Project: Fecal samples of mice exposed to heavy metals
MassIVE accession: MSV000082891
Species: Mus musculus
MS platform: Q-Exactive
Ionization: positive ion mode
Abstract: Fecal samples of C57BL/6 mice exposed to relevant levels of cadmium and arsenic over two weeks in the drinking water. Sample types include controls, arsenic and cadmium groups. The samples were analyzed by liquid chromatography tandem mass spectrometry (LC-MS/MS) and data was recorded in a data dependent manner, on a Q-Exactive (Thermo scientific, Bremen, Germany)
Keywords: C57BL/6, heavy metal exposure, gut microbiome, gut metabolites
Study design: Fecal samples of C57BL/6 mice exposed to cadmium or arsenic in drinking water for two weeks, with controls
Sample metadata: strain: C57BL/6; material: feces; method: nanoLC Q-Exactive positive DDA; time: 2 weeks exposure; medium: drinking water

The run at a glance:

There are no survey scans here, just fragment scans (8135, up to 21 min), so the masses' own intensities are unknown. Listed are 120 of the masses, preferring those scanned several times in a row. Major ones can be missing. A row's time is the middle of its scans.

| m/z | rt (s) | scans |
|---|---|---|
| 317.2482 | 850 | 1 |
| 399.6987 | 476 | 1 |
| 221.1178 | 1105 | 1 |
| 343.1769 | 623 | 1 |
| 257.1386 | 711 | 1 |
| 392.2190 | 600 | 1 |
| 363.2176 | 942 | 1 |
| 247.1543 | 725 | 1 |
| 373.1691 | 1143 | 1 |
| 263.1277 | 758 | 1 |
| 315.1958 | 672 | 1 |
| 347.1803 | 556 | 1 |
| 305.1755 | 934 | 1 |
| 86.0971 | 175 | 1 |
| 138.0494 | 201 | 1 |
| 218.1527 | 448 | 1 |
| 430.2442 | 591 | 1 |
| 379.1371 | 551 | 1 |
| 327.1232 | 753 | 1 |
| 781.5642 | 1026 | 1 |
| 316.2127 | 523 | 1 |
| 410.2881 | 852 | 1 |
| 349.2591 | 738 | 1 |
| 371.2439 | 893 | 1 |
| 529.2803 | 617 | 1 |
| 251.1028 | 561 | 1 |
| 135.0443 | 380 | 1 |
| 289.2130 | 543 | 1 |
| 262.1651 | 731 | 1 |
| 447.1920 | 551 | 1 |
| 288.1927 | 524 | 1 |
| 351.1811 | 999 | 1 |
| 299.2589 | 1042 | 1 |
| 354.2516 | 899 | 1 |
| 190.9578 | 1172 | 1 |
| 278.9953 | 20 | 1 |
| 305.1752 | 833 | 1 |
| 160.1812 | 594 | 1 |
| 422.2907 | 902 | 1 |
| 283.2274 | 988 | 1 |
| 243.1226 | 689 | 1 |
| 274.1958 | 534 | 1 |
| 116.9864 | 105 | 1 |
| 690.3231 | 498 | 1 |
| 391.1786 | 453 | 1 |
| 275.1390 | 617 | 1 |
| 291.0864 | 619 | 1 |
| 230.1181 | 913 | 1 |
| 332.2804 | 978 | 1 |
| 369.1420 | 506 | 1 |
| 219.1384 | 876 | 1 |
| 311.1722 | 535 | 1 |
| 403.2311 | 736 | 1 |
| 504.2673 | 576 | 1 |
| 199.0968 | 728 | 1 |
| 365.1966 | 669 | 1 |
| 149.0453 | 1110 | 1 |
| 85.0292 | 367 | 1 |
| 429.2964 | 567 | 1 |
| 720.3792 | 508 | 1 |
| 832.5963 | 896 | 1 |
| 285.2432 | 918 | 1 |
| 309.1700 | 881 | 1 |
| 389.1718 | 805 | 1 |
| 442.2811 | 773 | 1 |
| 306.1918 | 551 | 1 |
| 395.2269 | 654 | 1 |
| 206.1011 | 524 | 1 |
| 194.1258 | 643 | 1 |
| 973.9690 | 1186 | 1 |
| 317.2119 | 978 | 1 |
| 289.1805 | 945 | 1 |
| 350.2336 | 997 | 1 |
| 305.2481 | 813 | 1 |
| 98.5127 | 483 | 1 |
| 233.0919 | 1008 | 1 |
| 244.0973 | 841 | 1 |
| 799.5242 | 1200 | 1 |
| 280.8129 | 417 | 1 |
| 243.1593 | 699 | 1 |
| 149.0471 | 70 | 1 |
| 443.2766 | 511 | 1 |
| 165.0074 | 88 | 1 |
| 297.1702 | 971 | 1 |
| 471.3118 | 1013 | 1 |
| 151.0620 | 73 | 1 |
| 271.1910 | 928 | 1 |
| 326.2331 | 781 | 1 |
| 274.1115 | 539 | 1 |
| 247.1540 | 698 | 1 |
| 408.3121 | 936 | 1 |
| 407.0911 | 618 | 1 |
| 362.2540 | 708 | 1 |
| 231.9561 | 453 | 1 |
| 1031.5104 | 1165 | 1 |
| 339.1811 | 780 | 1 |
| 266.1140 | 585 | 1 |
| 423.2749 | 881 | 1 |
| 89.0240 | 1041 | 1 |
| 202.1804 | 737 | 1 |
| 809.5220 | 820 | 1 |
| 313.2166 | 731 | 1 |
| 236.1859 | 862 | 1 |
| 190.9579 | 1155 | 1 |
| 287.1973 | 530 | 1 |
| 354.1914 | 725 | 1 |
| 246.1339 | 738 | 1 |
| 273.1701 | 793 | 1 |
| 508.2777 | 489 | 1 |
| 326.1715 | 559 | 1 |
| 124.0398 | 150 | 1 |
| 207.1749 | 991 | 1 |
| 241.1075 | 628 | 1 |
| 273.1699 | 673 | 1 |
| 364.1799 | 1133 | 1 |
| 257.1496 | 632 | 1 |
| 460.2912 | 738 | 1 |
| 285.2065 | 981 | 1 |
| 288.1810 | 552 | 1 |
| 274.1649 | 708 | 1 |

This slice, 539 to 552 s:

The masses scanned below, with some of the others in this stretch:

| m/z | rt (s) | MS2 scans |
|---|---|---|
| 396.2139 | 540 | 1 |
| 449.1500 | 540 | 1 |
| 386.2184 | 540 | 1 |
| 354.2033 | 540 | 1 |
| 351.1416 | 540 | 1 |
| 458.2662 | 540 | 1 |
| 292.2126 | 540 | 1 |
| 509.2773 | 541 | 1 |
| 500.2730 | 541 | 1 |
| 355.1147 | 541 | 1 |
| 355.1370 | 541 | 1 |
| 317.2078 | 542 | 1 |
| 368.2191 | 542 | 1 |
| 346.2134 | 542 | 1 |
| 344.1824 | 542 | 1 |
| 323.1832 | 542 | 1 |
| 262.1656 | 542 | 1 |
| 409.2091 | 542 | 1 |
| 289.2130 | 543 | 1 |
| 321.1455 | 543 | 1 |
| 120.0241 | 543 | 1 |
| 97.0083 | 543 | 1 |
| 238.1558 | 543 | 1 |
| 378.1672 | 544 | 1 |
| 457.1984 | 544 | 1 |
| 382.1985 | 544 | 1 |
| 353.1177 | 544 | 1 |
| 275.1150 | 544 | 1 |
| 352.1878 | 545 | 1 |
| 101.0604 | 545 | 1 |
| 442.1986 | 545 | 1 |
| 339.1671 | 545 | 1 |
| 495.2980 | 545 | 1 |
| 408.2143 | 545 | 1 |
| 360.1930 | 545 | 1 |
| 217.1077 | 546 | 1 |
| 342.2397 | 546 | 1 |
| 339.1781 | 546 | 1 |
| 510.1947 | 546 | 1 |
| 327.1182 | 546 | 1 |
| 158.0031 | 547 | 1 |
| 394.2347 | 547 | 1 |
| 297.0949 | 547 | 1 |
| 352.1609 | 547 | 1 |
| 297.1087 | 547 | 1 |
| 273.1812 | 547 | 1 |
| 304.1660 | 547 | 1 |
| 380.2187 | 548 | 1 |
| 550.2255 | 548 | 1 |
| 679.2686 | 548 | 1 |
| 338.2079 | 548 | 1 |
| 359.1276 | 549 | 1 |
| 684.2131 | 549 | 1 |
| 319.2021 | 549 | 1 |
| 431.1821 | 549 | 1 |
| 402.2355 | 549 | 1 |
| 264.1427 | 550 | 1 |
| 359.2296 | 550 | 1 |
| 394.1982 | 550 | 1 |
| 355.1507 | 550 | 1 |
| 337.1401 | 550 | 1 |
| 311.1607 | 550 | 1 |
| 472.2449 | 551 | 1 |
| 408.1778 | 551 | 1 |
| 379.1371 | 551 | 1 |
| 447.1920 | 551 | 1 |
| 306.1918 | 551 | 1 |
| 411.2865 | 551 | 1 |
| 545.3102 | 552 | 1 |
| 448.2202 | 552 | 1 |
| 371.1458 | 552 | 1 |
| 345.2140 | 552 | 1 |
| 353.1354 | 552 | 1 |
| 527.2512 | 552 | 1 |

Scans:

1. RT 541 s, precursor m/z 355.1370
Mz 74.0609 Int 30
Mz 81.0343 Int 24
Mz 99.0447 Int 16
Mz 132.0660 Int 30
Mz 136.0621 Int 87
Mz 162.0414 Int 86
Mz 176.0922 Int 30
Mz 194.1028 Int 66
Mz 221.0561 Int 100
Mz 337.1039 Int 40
Fragments with one fitting formula: 132.0660 C5H10NO3+, 99.0447 C5H7O2+, 81.0343 C5H5O+, 74.0609 C3H8NO+.

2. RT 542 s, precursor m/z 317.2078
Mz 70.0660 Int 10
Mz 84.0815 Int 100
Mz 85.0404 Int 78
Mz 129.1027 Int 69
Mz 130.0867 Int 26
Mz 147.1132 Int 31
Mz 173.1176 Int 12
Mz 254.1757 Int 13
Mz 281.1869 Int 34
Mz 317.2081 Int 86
Likely formula C15H28N2O5 ([M+H]+, ion C15H29N2O5+). Confidence 0.99. Class: Carboxylic acids and derivatives.
Peak formulas, by exact mass: m/z 70.0660 C4H8N+ | m/z 84.0815 C5H10N+ | m/z 85.0404 C3H5N2O+ | m/z 129.1027 C6H13N2O+ (C9H16O4 lost) | m/z 130.0867 C6H12NO2+ (C9H17NO3 lost) | m/z 147.1132 C6H15N2O2+ (C9H14O3 lost) | m/z 173.1176 C9H17O3+ (C6H12N2O2 lost) | m/z 254.1757 C14H24NO3+ (CH5NO2 lost) | m/z 281.1869 C15H25N2O3+ (2 H2O lost) | m/z 317.2081 precursor
Possible structures for C15H28N2O5 [M+H]+ (probability): 9-[[(1S)-5-amino-1-carboxypentyl]amino]-9-oxononanoic acid, NCCCCC(NC(=O)CCCCCCCC(=O)O)C(=O)O (in silico), p=0.13 | 9-[[(5S)-5-amino-5-carboxypentyl]amino]-9-oxononanoic acid, NC(CCCCNC(=O)CCCCCCCC(=O)O)C(=O)O, p=0.08 | other, p=0.79

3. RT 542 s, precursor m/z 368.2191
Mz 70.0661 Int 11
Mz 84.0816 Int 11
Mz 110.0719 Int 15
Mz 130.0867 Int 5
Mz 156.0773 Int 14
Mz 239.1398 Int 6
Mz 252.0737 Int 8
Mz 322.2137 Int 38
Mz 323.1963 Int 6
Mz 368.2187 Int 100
Ion formula probably C18H30N3O5+. Confidence 0.51.
Peak formulas, by exact mass: m/z 70.0661 C4H8N+ | m/z 84.0816 C5H10N+ | m/z 110.0719 C5H8N3+ | m/z 130.0867 C6H12NO2+ | m/z 156.0773 C6H10N3O2+ | m/z 239.1398 C12H19N2O3+ (C6H11NO2 lost) | m/z 322.2137 C17H28N3O3+ (CH2O2 lost) | m/z 368.2187 precursor

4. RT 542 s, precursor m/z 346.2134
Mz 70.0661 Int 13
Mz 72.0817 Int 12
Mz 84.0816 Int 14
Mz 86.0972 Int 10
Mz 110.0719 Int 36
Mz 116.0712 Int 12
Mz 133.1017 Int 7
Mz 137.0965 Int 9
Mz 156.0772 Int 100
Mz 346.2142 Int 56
Likely formula C19H27N3O3 ([M+H]+, ion C19H28N3O3+). Confidence 0.76. Class: Carboxylic acids and derivatives.
Peak formulas, by exact mass: m/z 70.0661 C4H8N+ | m/z 72.0817 C4H10N+ | m/z 84.0816 C5H10N+ | m/z 86.0972 C5H12N+ | m/z 110.0719 C5H8N3+ | m/z 116.0712 C5H10NO2+ | m/z 133.1017 C10H13+ | m/z 137.0965 C9H13O+ | m/z 156.0772 C6H10N3O2+ (C13H18O lost) | m/z 346.2142 precursor

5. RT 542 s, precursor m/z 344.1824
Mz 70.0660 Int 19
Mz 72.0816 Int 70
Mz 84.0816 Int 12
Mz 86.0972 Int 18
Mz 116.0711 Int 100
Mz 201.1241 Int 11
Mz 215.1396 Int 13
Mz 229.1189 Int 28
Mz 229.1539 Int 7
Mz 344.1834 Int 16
Likely formula C15H25N3O6 ([M+H]+, ion C15H26N3O6+). Confidence 0.97. Class: Carboxylic acids and derivatives.
Peak formulas, by exact mass: m/z 70.0660 C4H8N+ | m/z 72.0816 C4H10N+ | m/z 84.0816 C5H10N+ | m/z 86.0972 C5H12N+ | m/z 116.0711 C5H10NO2+ | m/z 201.1241 C9H17N2O3+ (C6H9NO3 lost) | m/z 215.1396 C10H19N2O3+ (C5H7NO3 lost) | m/z 229.1189 C10H17N2O4+ (C5H9NO2 lost) | m/z 344.1834 precursor

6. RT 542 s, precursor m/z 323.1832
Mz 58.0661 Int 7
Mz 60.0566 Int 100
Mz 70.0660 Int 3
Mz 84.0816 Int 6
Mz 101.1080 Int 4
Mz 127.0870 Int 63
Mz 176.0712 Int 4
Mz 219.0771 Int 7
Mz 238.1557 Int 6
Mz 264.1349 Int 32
Ion formula probably C14H23N6O3+. Confidence 0.58.
Peak formulas, by exact mass: m/z 58.0661 C3H8N+ | m/z 84.0816 C5H10N+ | m/z 101.1080 C5H13N2+ | m/z 127.0870 C6H11N2O+ (C8H12N4O2 lost) | m/z 176.0712 C10H10NO2+ (C4H13N5O lost) | m/z 219.0771 C11H11N2O3+ (C3H12N4 lost) | m/z 238.1557 C12H20N3O2+ (C2H3N3O lost) | m/z 264.1349 C13H18N3O3+ (CH5N3 lost)

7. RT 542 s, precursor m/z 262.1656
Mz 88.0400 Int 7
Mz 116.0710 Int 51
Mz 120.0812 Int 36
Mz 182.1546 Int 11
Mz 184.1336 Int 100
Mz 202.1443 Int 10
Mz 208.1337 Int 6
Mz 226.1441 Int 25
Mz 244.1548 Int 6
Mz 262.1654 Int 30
Likely formula C12H23NO5 ([M+H]+, ion C12H24NO5+). Confidence 1.00.
Peak formulas, by exact mass: m/z 88.0400 C3H6NO2+ (C9H18O3 lost) | m/z 116.0710 C5H10NO2+ (C7H14O3 lost) | m/z 120.0812 C8H10N+ | m/z 182.1546 C11H20NO+ (CH4O4 lost) | m/z 184.1336 C10H18NO2+ (C2H6O3 lost) | m/z 202.1443 C10H20NO3+ (C2H4O2 lost) | m/z 208.1337 C12H18NO2+ (3 H2O lost) | m/z 226.1441 C12H20NO3+ (2 H2O lost) | m/z 244.1548 C12H22NO4+ (H2O lost) | m/z 262.1654 precursor

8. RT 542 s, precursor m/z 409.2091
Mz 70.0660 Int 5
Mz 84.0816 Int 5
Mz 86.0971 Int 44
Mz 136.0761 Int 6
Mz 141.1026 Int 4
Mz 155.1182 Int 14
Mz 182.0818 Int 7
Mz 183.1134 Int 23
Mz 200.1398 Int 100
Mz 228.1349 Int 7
[M+H]+ of C19H28N4O6; a weak lead is Asn-Leu-Tyr, CC(C)CC(NC(=O)C(N)CC(N)=O)C(=O)NC(Cc1ccc(O)cc1)C(=O)O or something close to it. Confidence 0.52. Class: Polypeptides.
Peak formulas, by exact mass: m/z 70.0660 C4H8N+ | m/z 84.0816 C5H10N+ | m/z 86.0971 C5H12N+ | m/z 136.0761 C8H10NO+ | m/z 141.1026 C7H13N2O+ | m/z 155.1182 C8H15N2O+ | m/z 182.0818 C9H12NO3+ | m/z 183.1134 C9H15N2O2+ | m/z 200.1398 C9H18N3O2+ | m/z 228.1349 C10H18N3O3+ (C9H11NO3 lost)
Possible structures for C19H28N4O6 [M+H]+ (probability): Asn-Leu-Tyr, CC(C)CC(NC(=O)C(N)CC(N)=O)C(=O)NC(Cc1ccc(O)cc1)C(=O)O, p=0.42 | Asn-Ile-Tyr, CCC(C)C(NC(=O)C(N)CC(N)=O)C(=O)NC(Cc1ccc(O)cc1)C(=O)O, p=0.10 | other, p=0.48

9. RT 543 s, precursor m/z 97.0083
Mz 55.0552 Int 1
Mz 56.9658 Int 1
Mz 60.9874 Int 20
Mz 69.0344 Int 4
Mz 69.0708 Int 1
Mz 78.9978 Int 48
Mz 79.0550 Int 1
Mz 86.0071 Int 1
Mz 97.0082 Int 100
Neutral losses: H2O to 78.9978, 2 H2O to 60.9874.

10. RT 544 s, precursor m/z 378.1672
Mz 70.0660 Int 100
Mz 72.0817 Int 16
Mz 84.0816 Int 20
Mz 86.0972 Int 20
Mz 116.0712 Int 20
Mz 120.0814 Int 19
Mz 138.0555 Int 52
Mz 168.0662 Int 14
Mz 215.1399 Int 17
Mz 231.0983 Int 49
[M+H]+ of C18H23N3O6; a weak lead is Asp-Phe-Pro, NC(CC(=O)O)C(=O)NC(Cc1ccccc1)C(=O)N1CCCC1C(=O)O or something close to it. A better scan would help confirm this. Confidence 0.52.
Peak formulas, by exact mass: m/z 70.0660 C4H8N+ | m/z 72.0817 C4H10N+ | m/z 84.0816 C5H10N+ | m/z 86.0972 C5H12N+ | m/z 116.0712 C5H10NO2+ | m/z 120.0814 C8H10N+ | m/z 138.0555 C7H8NO2+ | m/z 168.0662 C8H10NO3+ | m/z 215.1399 C10H19N2O3+ (C8H5NO3 lost) | m/z 231.0983 C9H15N2O5+ (C9H9NO lost)

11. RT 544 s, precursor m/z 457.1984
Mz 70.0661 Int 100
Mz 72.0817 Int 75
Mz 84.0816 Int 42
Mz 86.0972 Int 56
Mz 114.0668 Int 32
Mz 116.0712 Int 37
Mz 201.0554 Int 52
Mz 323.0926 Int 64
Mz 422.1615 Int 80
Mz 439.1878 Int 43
Likely formula C24H28N2O7 ([M+H]+, ion C24H29N2O7+). Confidence 0.76.
Peak formulas, by exact mass: m/z 70.0661 C4H8N+ | m/z 72.0817 C4H10N+ | m/z 84.0816 C5H10N+ | m/z 86.0972 C5H12N+ | m/z 116.0712 C5H10NO2+ | m/z 201.0554 C12H9O3+ | m/z 323.0926 C19H15O5+ (C5H14N2O2 lost) | m/z 422.1615 C24H24NO6+ (H2O + NH3 lost) | m/z 439.1878 C24H27N2O6+ (H2O lost)
Possible structures for C24H28N2O7 [M+H]+ (probability): COc1cc(C2c3cc(O)c(OC)cc3C=C(C(=O)O)C2C(=O)NCCCCN)ccc1O (in silico), p=0.11 | other, p=0.89

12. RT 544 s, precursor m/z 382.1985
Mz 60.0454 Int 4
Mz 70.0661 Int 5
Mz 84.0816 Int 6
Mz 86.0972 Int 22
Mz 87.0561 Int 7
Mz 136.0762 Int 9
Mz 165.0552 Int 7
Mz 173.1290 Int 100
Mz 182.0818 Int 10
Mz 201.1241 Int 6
Likely formula C18H27N3O6 ([M+H]+, ion C18H28N3O6+). Confidence 1.00. Class: Polypeptides.
Peak formulas, by exact mass: m/z 70.0661 C4H8N+ | m/z 84.0816 C5H10N+ | m/z 86.0972 C5H12N+ | m/z 87.0561 C3H7N2O+ | m/z 136.0762 C8H10NO+ | m/z 165.0552 C9H9O3+ | m/z 173.1290 C8H17N2O2+ | m/z 182.0818 C9H12NO3+ | m/z 201.1241 C9H17N2O3+ (C9H11NO3 lost)

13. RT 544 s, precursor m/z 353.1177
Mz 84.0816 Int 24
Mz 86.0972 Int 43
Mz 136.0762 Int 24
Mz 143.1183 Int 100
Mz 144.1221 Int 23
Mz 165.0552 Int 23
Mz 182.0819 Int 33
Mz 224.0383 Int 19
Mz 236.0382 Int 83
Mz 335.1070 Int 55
Neutral losses: H2O to 335.1070. Candidate ion formulas, none certain: C16H21N2O5S+, score 0.81. The first would be C16H20N2O5S as [M+H]+. Under C16H21N2O5S+: assigned product ions: 335.1070 C16H19N2O4S+, 236.0382 C11H10NO3S+, 224.0383 C10H10NO3S+, 182.0819 C9H12NO3+, 165.0552 C9H9O3+, 143.1183 C7H15N2O+, 136.0762 C8H10NO+, 86.0972 C5H12N+, 84.0816 C5H10N+.

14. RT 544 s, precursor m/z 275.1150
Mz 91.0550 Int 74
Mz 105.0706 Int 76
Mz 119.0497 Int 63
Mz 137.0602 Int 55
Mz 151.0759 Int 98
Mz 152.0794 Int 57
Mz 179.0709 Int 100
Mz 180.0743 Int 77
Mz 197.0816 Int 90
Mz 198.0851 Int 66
Fragments with one fitting formula: 105.0706 C8H9+, 91.0550 C7H7+.

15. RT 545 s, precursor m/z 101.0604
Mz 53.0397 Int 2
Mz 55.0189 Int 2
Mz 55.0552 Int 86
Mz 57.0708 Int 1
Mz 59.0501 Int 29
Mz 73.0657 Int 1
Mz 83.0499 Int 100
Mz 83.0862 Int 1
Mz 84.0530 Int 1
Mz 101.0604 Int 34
Likely formula C5H8O2 ([M+H]+, ion C5H9O2+). Confidence 0.96. Class: Lactones.
Peak formulas, by exact mass: m/z 55.0552 C4H7+ (CH2O2 lost) | m/z 59.0501 C3H7O+ (C2H2O lost) | m/z 83.0499 C5H7O+ (H2O lost) | m/z 101.0604 precursor
Possible structures for C5H8O2 [M+H]+ (probability): 5-valerolactone, O=C1CCCCO1, p=0.24 | pent-2-enoic acid, CCC=CC(=O)O, p=0.09 | 4-ethyloxetan-2-one, CCC1CC(=O)O1, p=0.05 | other, p=0.62

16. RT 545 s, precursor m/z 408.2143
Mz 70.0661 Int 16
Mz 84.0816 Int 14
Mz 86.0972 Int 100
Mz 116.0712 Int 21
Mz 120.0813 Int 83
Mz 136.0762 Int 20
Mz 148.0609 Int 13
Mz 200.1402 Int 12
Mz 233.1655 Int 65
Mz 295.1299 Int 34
Likely formula C20H29N3O6 ([M+H]+, ion C20H30N3O6+). Confidence 0.96. Class: Polypeptides.
Peak formulas, by exact mass: m/z 70.0661 C4H8N+ | m/z 84.0816 C5H10N+ | m/z 86.0972 C5H12N+ | m/z 116.0712 C5H10NO2+ | m/z 120.0813 C8H10N+ | m/z 136.0762 C8H10NO+ | m/z 148.0609 C5H10NO4+ | m/z 200.1402 C9H18N3O2+ | m/z 233.1655 C14H21N2O+ (C6H9NO5 lost) | m/z 295.1299 C14H19N2O5+ (C6H11NO lost)
Possible structures for C20H29N3O6 [M+H]+ (probability): Leu-Phe-Glu, CC(C)CC(N)C(=O)NC(Cc1ccccc1)C(=O)NC(CCC(=O)O)C(=O)O, p=0.28 | Ile-Phe-Glu, CCC(C)C(N)C(=O)NC(Cc1ccccc1)C(=O)NC(CCC(=O)O)C(=O)O, p=0.17 | other, p=0.55

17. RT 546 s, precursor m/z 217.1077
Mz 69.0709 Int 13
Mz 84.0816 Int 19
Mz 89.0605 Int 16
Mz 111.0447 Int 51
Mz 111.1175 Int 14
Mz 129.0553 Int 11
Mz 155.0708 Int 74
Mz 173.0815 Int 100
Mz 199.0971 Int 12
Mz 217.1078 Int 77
Formula only (level 4): C10H16O5, [M+H]+.
Peak formulas, by exact mass: m/z 69.0709 C5H9+ (C5H8O5 lost) | m/z 89.0605 C4H9O2+ (C6H8O3 lost) | m/z 111.0447 C6H7O2+ (C4H10O3 lost) | m/z 111.1175 C8H15+ (C2H2O5 lost) | m/z 129.0553 C6H9O3+ (C4H8O2 lost) | m/z 155.0708 C8H11O3+ (C2H6O2 lost) | m/z 173.0815 C8H13O4+ (C2H4O lost) | m/z 199.0971 C10H15O4+ (H2O lost) | m/z 217.1078 precursor

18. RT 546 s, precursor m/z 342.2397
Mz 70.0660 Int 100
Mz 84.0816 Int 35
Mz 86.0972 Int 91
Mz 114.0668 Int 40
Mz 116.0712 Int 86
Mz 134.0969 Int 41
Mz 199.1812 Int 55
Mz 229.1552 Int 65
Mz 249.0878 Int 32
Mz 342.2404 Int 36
Likely formula C17H31N3O4 ([M+H]+, ion C17H32N3O4+). Confidence 0.94. Class: Carboxylic acids and derivatives.
Peak formulas, by exact mass: m/z 70.0660 C4H8N+ | m/z 84.0816 C5H10N+ | m/z 86.0972 C5H12N+ | m/z 114.0668 C4H8N3O+ | m/z 116.0712 C5H10NO2+ | m/z 134.0969 C9H12N+ | m/z 199.1812 C11H23N2O+ (C6H9NO3 lost) | m/z 229.1552 C11H21N2O3+ (C6H11NO lost) | m/z 342.2404 precursor
Possible structures for C17H31N3O4 [M+H]+ (probability): diprotin A, CCC(C)C(N)C(=O)N1CCCC1C(=O)NC(C(=O)O)C(C)CC, p=0.13 | Ile-Leu-Pro, CCC(C)C(N)C(=O)NC(CC(C)C)C(=O)N1CCCC1C(=O)O, p=0.05 | Ile-Ile-Pro, CCC(C)C(N)C(=O)NC(C(=O)N1CCCC1C(=O)O)C(C)CC, p=0.04 | other, p=0.78

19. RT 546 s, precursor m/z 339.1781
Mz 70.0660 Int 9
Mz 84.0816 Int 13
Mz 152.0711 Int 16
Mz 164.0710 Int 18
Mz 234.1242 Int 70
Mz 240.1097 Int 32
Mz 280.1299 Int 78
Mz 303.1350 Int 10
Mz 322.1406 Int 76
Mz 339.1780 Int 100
Fragments with one fitting formula: 84.0816 C5H10N+, 70.0660 C4H8N+.

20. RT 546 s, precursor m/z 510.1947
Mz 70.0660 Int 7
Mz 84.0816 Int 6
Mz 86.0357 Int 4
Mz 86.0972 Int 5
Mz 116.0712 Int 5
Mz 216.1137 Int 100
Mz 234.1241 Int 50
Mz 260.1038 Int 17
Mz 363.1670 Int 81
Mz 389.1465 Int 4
Fragments with one fitting formula: 116.0712 C5H10NO2+, 84.0816 C5H10N+, 70.0660 C4H8N+. Candidate ion formulas, none certain: C19H32N3O13+, score 0.28.

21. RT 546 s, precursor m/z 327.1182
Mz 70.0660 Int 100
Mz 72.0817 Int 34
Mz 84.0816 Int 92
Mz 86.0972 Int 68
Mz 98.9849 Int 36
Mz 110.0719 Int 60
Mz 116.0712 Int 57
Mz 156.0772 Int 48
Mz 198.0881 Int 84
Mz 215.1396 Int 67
Fragments with one fitting formula: 156.0772 C6H10N3O2+, 116.0712 C5H10NO2+, 110.0719 C5H8N3+, 86.0972 C5H12N+, 84.0816 C5H10N+, 72.0817 C4H10N+, 70.0660 C4H8N+.

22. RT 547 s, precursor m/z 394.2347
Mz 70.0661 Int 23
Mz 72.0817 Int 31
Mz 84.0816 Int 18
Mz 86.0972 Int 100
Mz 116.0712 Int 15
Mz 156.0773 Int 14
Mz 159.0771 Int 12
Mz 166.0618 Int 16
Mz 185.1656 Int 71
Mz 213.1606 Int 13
Likely formula C20H31N3O5 ([M+H]+, ion C20H32N3O5+). Confidence 0.96. Class: Polypeptides.
Peak formulas, by exact mass: m/z 70.0661 C4H8N+ | m/z 72.0817 C4H10N+ | m/z 84.0816 C5H10N+ | m/z 86.0972 C5H12N+ | m/z 116.0712 C5H10NO2+ | m/z 156.0773 C6H10N3O2+ | m/z 159.0771 C6H11N2O3+ | m/z 166.0618 C7H8N3O2+ | m/z 185.1656 C10H21N2O+ | m/z 213.1606 C11H21N2O2+ (C9H11NO3 lost)
Possible structures for C20H31N3O5 [M+H]+ (probability): Ile-Val-Tyr, CCC(C)C(N)C(=O)NC(C(=O)NC(Cc1ccc(O)cc1)C(=O)O)C(C)C, p=0.06 | Val-Ile-Tyr, CCC(C)C(NC(=O)C(N)C(C)C)C(=O)NC(Cc1ccc(O)cc1)C(=O)O, p=0.05 | other, p=0.89

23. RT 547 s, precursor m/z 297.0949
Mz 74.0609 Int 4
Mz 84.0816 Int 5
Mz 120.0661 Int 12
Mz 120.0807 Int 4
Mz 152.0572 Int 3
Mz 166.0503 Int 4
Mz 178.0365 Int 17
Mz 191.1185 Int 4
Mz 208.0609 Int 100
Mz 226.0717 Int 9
Fragments with one fitting formula: 120.0661 C4H10NO3+, 84.0816 C5H10N+.

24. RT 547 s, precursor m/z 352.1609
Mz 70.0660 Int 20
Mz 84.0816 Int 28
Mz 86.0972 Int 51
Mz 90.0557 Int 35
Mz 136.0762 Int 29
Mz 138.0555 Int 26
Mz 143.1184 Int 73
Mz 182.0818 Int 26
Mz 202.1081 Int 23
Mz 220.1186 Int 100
Likely formula C14H25NO9 ([M+H]+, ion C14H26NO9+). Confidence 0.76.
Peak formulas, by exact mass: m/z 70.0660 C4H8N+ | m/z 84.0816 C5H10N+ | m/z 86.0972 C5H12N+ | m/z 90.0557 C3H8NO2+ | m/z 136.0762 C8H10NO+ | m/z 138.0555 C7H8NO2+ | m/z 182.0818 C9H12NO3+ | m/z 202.1081 C9H16NO4+ (C5H10O5 lost) | m/z 220.1186 C9H18NO5+ (C5H8O4 lost)

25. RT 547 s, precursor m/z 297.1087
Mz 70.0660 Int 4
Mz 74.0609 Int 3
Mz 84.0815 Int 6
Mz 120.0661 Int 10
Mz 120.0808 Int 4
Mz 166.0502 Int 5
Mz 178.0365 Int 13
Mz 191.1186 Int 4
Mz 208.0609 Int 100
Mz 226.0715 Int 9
Likely formula C13H16N2O6 ([M+H]+, ion C13H17N2O6+). Confidence 0.86.
Peak formulas, by exact mass: m/z 84.0815 C5H10N+ | m/z 120.0661 C4H10NO3+ (C9H7NO3 lost) | m/z 120.0808 C8H10N+ (C5H7NO6 lost) | m/z 166.0502 C8H8NO3+ (C5H9NO3 lost) | m/z 178.0365 C5H8NO6+ (C8H9N lost) | m/z 208.0609 C10H10NO4+ (C3H7NO2 lost) | m/z 226.0715 C10H12NO5+ (C3H5NO lost)

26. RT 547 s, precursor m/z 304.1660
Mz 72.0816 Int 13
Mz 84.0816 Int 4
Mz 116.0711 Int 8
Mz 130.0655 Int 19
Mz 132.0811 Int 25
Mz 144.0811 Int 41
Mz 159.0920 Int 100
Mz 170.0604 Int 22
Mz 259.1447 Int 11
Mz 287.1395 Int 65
[M+H]+ of C16H21N3O3; probably tryptophylvaline, CC(C)C(NC(=O)C(N)Cc1c[nH]c2ccccc12)C(=O)O or a near isomer. Confidence 0.75. Class: Carboxylic acids and derivatives.
Peak formulas, by exact mass: m/z 72.0816 C4H10N+ | m/z 84.0816 C5H10N+ | m/z 116.0711 C5H10NO2+ (C11H12N2O lost) | m/z 130.0655 C9H8N+ (C7H14N2O3 lost) | m/z 132.0811 C9H10N+ (C7H12N2O3 lost) | m/z 144.0811 C10H10N+ (C6H12N2O3 lost) | m/z 159.0920 C10H11N2+ (C6H11NO3 lost) | m/z 170.0604 C11H8NO+ (C5H14N2O2 lost) | m/z 259.1447 C15H19N2O2+ (CH3NO lost) | m/z 287.1395 C16H19N2O3+ (NH3 lost)

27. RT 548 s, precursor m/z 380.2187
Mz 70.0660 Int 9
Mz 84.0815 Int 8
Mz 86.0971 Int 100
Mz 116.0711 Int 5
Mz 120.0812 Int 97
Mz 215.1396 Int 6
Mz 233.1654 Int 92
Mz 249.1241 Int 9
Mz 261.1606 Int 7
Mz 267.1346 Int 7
Likely formula C19H29N3O5 ([M+H]+, ion C19H30N3O5+). Confidence 0.98. Class: Polypeptides.
Peak formulas, by exact mass: m/z 70.0660 C4H8N+ | m/z 84.0815 C5H10N+ | m/z 86.0971 C5H12N+ | m/z 116.0711 C5H10NO2+ | m/z 120.0812 C8H10N+ | m/z 215.1396 C10H19N2O3+ (C9H11NO2 lost) | m/z 233.1654 C14H21N2O+ (C5H9NO4 lost) | m/z 249.1241 C13H17N2O3+ (C6H13NO2 lost) | m/z 261.1606 C15H21N2O2+ (C4H9NO3 lost) | m/z 267.1346 C13H19N2O4+ (C6H11NO lost)
Possible structures for C19H29N3O5 [M+H]+ (probability): Ile-Phe-Thr, CCC(C)C(N)C(=O)NC(Cc1ccccc1)C(=O)NC(C(=O)O)C(C)O, p=0.22 | Leu-Phe-Thr, CC(C)CC(N)C(=O)NC(Cc1ccccc1)C(=O)NC(C(=O)O)C(C)O, p=0.19 | other, p=0.59

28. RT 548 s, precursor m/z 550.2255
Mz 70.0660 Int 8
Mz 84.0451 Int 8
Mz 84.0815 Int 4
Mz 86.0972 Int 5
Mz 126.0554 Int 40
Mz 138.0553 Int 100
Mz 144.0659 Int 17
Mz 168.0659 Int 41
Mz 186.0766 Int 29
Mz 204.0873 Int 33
Ion formula C22H36N3O13+; adduct and structure open. Confidence 1.00. Class: Organooxygen compounds.
Peak formulas, by exact mass: m/z 70.0660 C4H8N+ | m/z 84.0451 C4H6NO+ | m/z 84.0815 C5H10N+ | m/z 86.0972 C5H12N+ | m/z 126.0554 C6H8NO2+ | m/z 138.0553 C7H8NO2+ | m/z 144.0659 C6H10NO3+ | m/z 168.0659 C8H10NO3+ | m/z 186.0766 C8H12NO4+ | m/z 204.0873 C8H14NO5+

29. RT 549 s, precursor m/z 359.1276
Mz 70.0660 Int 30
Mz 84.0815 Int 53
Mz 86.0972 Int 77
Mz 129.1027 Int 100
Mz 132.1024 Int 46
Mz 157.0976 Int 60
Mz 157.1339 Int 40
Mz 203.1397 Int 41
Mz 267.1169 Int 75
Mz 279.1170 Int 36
Fragments with one fitting formula: 86.0972 C5H12N+, 84.0815 C5H10N+, 70.0660 C4H8N+. Candidate ion formulas, none certain: C15H23N2O6S+, score 0.47.

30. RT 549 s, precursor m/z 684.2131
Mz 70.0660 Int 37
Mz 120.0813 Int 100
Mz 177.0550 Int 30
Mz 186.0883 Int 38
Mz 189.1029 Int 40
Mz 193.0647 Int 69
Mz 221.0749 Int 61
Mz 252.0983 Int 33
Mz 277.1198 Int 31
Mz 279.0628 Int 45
Likely formula C27H37N7O10S2 ([M+H]+, ion C27H38N7O10S2+). Confidence 0.78.
Peak formulas, by exact mass: m/z 70.0660 C4H8N+ | m/z 120.0813 C8H10N+ | m/z 177.0550 C10H9O3+ | m/z 186.0883 C7H12N3O3+ | m/z 189.1029 C11H13N2O+ | m/z 193.0647 C6H13N2O3S+ | m/z 221.0749 C11H13N2OS+ | m/z 252.0983 C11H14N3O4+
Possible structures for C27H37N7O10S2 [M+H]+ (probability): CC1NC(=O)C(CC(N)=O)NC(=O)C(CCC(=O)O)NC(=O)C(Cc2ccccc2)NC(=O)C(N)CSSCC(C(=O)O)NC1=O (in silico), p=0.13 | other, p=0.87

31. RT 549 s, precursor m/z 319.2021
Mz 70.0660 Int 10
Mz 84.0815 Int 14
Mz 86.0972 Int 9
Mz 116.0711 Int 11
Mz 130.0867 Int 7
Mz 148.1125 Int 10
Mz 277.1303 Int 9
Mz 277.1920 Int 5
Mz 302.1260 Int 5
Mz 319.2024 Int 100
Best formula C18H26N2O3 as [M+H]+; not identified further.
Peak formulas, by exact mass: m/z 70.0660 C4H8N+ | m/z 84.0815 C5H10N+ | m/z 86.0972 C5H12N+ | m/z 116.0711 C5H10NO2+ | m/z 130.0867 C6H12NO2+ (C12H15NO lost) | m/z 148.1125 C10H14N+ (C8H13NO3 lost) | m/z 277.1920 C16H25N2O2+ (C2H2O lost) | m/z 319.2024 precursor

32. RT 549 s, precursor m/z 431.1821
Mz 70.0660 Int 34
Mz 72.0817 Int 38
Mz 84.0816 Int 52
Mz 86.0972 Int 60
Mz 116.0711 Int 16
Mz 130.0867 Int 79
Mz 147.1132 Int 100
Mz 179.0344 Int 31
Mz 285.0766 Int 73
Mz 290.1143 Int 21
Likely formula C22H26N2O7 ([M+H]+, ion C22H27N2O7+). Confidence 0.90.
Peak formulas, by exact mass: m/z 70.0660 C4H8N+ | m/z 72.0817 C4H10N+ | m/z 84.0816 C5H10N+ | m/z 86.0972 C5H12N+ | m/z 116.0711 C5H10NO2+ | m/z 130.0867 C6H12NO2+ | m/z 147.1132 C6H15N2O2+ | m/z 179.0344 C9H7O4+ | m/z 285.0766 C16H13O5+ (C6H14N2O2 lost)

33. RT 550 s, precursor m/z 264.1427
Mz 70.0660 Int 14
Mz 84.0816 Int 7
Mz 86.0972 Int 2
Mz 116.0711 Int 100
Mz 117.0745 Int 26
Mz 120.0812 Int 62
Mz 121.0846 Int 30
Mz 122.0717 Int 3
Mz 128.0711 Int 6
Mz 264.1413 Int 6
Fragments with one fitting formula: 120.0812 C8H10N+, 116.0711 C5H10NO2+, 84.0816 C5H10N+, 70.0660 C4H8N+.

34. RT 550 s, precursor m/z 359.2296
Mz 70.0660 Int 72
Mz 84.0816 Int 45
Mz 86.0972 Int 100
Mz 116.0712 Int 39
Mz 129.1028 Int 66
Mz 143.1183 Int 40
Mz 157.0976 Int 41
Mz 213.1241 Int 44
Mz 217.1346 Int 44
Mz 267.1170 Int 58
Likely formula C16H30N4O5 ([M+H]+, ion C16H31N4O5+). Confidence 0.95. Class: Polypeptides.
Peak formulas, by exact mass: m/z 70.0660 C4H8N+ | m/z 84.0816 C5H10N+ | m/z 86.0972 C5H12N+ | m/z 116.0712 C5H10NO2+ | m/z 129.1028 C6H13N2O+ | m/z 143.1183 C7H15N2O+ | m/z 157.0976 C7H13N2O2+ | m/z 213.1241 C10H17N2O3+ (C6H14N2O2 lost) | m/z 217.1346 C13H17N2O+
Possible structures for C16H30N4O5 [M+H]+ (probability): CCC(C)C(NC(=O)C(C)NC(=O)C(NC(=O)CN)C(C)C)C(=O)O (in silico), p=0.13 | other, p=0.87

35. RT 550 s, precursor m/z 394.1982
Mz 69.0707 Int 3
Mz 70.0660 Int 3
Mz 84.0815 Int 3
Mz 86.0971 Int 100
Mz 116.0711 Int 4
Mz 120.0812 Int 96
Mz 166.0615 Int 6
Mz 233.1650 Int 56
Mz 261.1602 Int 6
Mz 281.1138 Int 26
[M+H]+ of C19H27N3O6; a weak lead is Ile-Phe-Asp, CCC(C)C(N)C(=O)NC(Cc1ccccc1)C(=O)NC(CC(=O)O)C(=O)O or something close to it. Confidence 0.52. Class: Carboxylic acids and derivatives.
Peak formulas, by exact mass: m/z 86.0971 C5H12N+ | m/z 120.0812 C8H10N+ | m/z 166.0615 C7H8N3O2+ | m/z 233.1650 C14H21N2O+ (C5H7NO5 lost) | m/z 261.1602 C15H21N2O2+ (C4H7NO4 lost) | m/z 281.1138 C13H17N2O5+ (C6H11NO lost)

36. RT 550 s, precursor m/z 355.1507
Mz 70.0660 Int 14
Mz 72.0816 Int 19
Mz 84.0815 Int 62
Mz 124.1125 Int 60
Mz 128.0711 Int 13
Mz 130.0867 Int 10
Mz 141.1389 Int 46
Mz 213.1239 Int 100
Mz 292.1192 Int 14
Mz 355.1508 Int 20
Ion formula probably C16H23N2O7+. Another ion of the same compound would help confirm this. Confidence 0.89.
Peak formulas, by exact mass: m/z 70.0660 C4H8N+ | m/z 72.0816 C4H10N+ | m/z 84.0815 C5H10N+ | m/z 124.1125 C8H14N+ | m/z 128.0711 C6H10NO2+ | m/z 130.0867 C6H12NO2+ | m/z 141.1389 C8H17N2+ | m/z 213.1239 C10H17N2O3+ (C6H6O4 lost) | m/z 292.1192 C15H18NO5+ (CH5NO2 lost) | m/z 355.1508 precursor

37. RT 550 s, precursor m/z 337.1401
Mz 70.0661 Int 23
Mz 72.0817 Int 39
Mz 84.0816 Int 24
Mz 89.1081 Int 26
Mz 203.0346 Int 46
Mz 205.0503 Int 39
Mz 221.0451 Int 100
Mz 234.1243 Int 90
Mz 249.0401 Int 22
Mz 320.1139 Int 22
Likely formula C16H20N2O6 ([M+H]+, ion C16H21N2O6+). Confidence 0.85.
Peak formulas, by exact mass: m/z 70.0661 C4H8N+ | m/z 72.0817 C4H10N+ | m/z 84.0816 C5H10N+ | m/z 89.1081 C4H13N2+ | m/z 203.0346 C11H7O4+ (C5H14N2O2 lost) | m/z 205.0503 C11H9O4+ (C5H12N2O2 lost) | m/z 221.0451 C11H9O5+ (C5H12N2O lost) | m/z 249.0401 C12H9O6+ (C4H12N2 lost) | m/z 320.1139 C16H18NO6+ (NH3 lost)

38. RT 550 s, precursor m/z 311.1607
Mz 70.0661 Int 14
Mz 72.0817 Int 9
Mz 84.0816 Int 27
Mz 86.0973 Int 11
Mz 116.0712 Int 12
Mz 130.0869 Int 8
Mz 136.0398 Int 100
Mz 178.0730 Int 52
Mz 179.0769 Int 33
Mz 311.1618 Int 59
Ion formula probably C15H23N2O5+. The call may need more than this one scan. Confidence 0.78.
Peak formulas, by exact mass: m/z 70.0661 C4H8N+ | m/z 72.0817 C4H10N+ | m/z 84.0816 C5H10N+ | m/z 86.0973 C5H12N+ | m/z 116.0712 C5H10NO2+ (C10H13NO3 lost) | m/z 130.0869 C6H12NO2+ (C9H11NO3 lost) | m/z 136.0398 C7H6NO2+ (C8H17NO3 lost) | m/z 311.1618 precursor

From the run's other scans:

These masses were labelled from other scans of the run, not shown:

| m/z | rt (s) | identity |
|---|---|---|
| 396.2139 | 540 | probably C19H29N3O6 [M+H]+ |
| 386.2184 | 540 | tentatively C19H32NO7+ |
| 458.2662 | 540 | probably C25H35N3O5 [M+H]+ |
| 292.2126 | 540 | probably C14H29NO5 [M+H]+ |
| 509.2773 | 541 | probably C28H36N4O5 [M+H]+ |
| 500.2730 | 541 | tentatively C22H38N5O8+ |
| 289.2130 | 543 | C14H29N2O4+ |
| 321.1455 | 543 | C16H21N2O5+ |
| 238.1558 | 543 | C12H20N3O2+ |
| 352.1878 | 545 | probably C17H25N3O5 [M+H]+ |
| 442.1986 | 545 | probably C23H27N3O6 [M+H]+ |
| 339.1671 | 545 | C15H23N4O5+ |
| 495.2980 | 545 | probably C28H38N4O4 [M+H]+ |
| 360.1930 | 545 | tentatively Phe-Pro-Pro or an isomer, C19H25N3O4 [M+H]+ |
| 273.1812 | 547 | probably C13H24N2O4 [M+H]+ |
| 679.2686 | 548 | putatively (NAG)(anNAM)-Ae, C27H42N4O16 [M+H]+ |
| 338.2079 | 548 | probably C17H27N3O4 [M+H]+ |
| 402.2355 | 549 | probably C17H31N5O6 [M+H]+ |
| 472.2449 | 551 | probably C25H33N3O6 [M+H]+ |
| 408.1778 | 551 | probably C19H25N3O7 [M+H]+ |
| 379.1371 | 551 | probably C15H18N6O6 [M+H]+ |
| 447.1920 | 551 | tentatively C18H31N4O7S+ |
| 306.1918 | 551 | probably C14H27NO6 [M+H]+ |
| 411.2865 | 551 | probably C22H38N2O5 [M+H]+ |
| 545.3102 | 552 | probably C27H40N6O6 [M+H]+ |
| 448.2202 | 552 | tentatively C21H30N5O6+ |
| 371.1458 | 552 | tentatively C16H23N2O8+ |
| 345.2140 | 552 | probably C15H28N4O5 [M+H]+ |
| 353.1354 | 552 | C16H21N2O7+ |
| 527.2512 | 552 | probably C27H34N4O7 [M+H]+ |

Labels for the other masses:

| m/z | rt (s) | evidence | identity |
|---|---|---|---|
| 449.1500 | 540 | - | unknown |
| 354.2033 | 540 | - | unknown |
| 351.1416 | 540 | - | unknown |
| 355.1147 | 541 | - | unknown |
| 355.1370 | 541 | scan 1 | unknown |
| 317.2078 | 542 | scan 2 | probably C15H28N2O5 [M+H]+ |
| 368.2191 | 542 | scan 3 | tentatively C18H30N3O5+ |
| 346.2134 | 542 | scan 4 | probably C19H27N3O3 [M+H]+ |
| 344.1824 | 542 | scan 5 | probably C15H25N3O6 [M+H]+ |
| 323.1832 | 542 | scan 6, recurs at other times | tentatively C14H23N6O3+ (perhaps background, or a peak's tail) |
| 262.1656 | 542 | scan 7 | probably C12H23NO5 [M+H]+ |
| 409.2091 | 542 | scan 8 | tentatively Asn-Leu-Tyr or an isomer, C19H28N4O6 [M+H]+ |
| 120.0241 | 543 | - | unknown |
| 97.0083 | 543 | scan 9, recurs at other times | unknown (perhaps background, or a peak's tail) |
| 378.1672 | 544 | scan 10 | tentatively Asp-Phe-Pro or an isomer, C18H23N3O6 [M+H]+ |
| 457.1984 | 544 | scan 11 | probably C24H28N2O7 [M+H]+ |
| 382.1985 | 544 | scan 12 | probably C18H27N3O6 [M+H]+ |
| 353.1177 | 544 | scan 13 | unknown |
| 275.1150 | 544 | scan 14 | unknown |
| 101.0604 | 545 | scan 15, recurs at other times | probably C5H8O2 [M+H]+ (perhaps background, or a peak's tail) |
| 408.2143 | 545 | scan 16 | probably C20H29N3O6 [M+H]+ |
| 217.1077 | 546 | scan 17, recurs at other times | probably C10H16O5 [M+H]+ (perhaps background, or a peak's tail) |
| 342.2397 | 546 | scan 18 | probably C17H31N3O4 [M+H]+ |
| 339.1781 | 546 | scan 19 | unknown |
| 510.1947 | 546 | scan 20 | unknown |
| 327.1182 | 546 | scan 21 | unknown |
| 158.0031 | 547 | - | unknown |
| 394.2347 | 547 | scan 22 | probably C20H31N3O5 [M+H]+ |
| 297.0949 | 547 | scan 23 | unknown |
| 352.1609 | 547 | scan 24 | probably C14H25NO9 [M+H]+ |
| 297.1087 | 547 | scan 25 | probably C13H16N2O6 [M+H]+ |
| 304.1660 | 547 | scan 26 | likely tryptophylvaline or an isomer, C16H21N3O3 [M+H]+ |
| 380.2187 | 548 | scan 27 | probably C19H29N3O5 [M+H]+ |
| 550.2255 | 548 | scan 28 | C22H36N3O13+ |
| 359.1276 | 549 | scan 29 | unknown |
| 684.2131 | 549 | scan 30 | probably C27H37N7O10S2 [M+H]+ |
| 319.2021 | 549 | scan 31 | probably C18H26N2O3 [M+H]+ |
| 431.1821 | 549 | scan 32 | probably C22H26N2O7 [M+H]+ |
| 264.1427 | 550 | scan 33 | unknown |
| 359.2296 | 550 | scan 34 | probably C16H30N4O5 [M+H]+ |
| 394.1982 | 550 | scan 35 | tentatively Ile-Phe-Asp or an isomer, C19H27N3O6 [M+H]+ |
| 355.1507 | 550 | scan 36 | tentatively C16H23N2O7+ |
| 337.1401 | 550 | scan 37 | probably C16H20N2O6 [M+H]+ |
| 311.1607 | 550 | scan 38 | tentatively C15H23N2O5+ |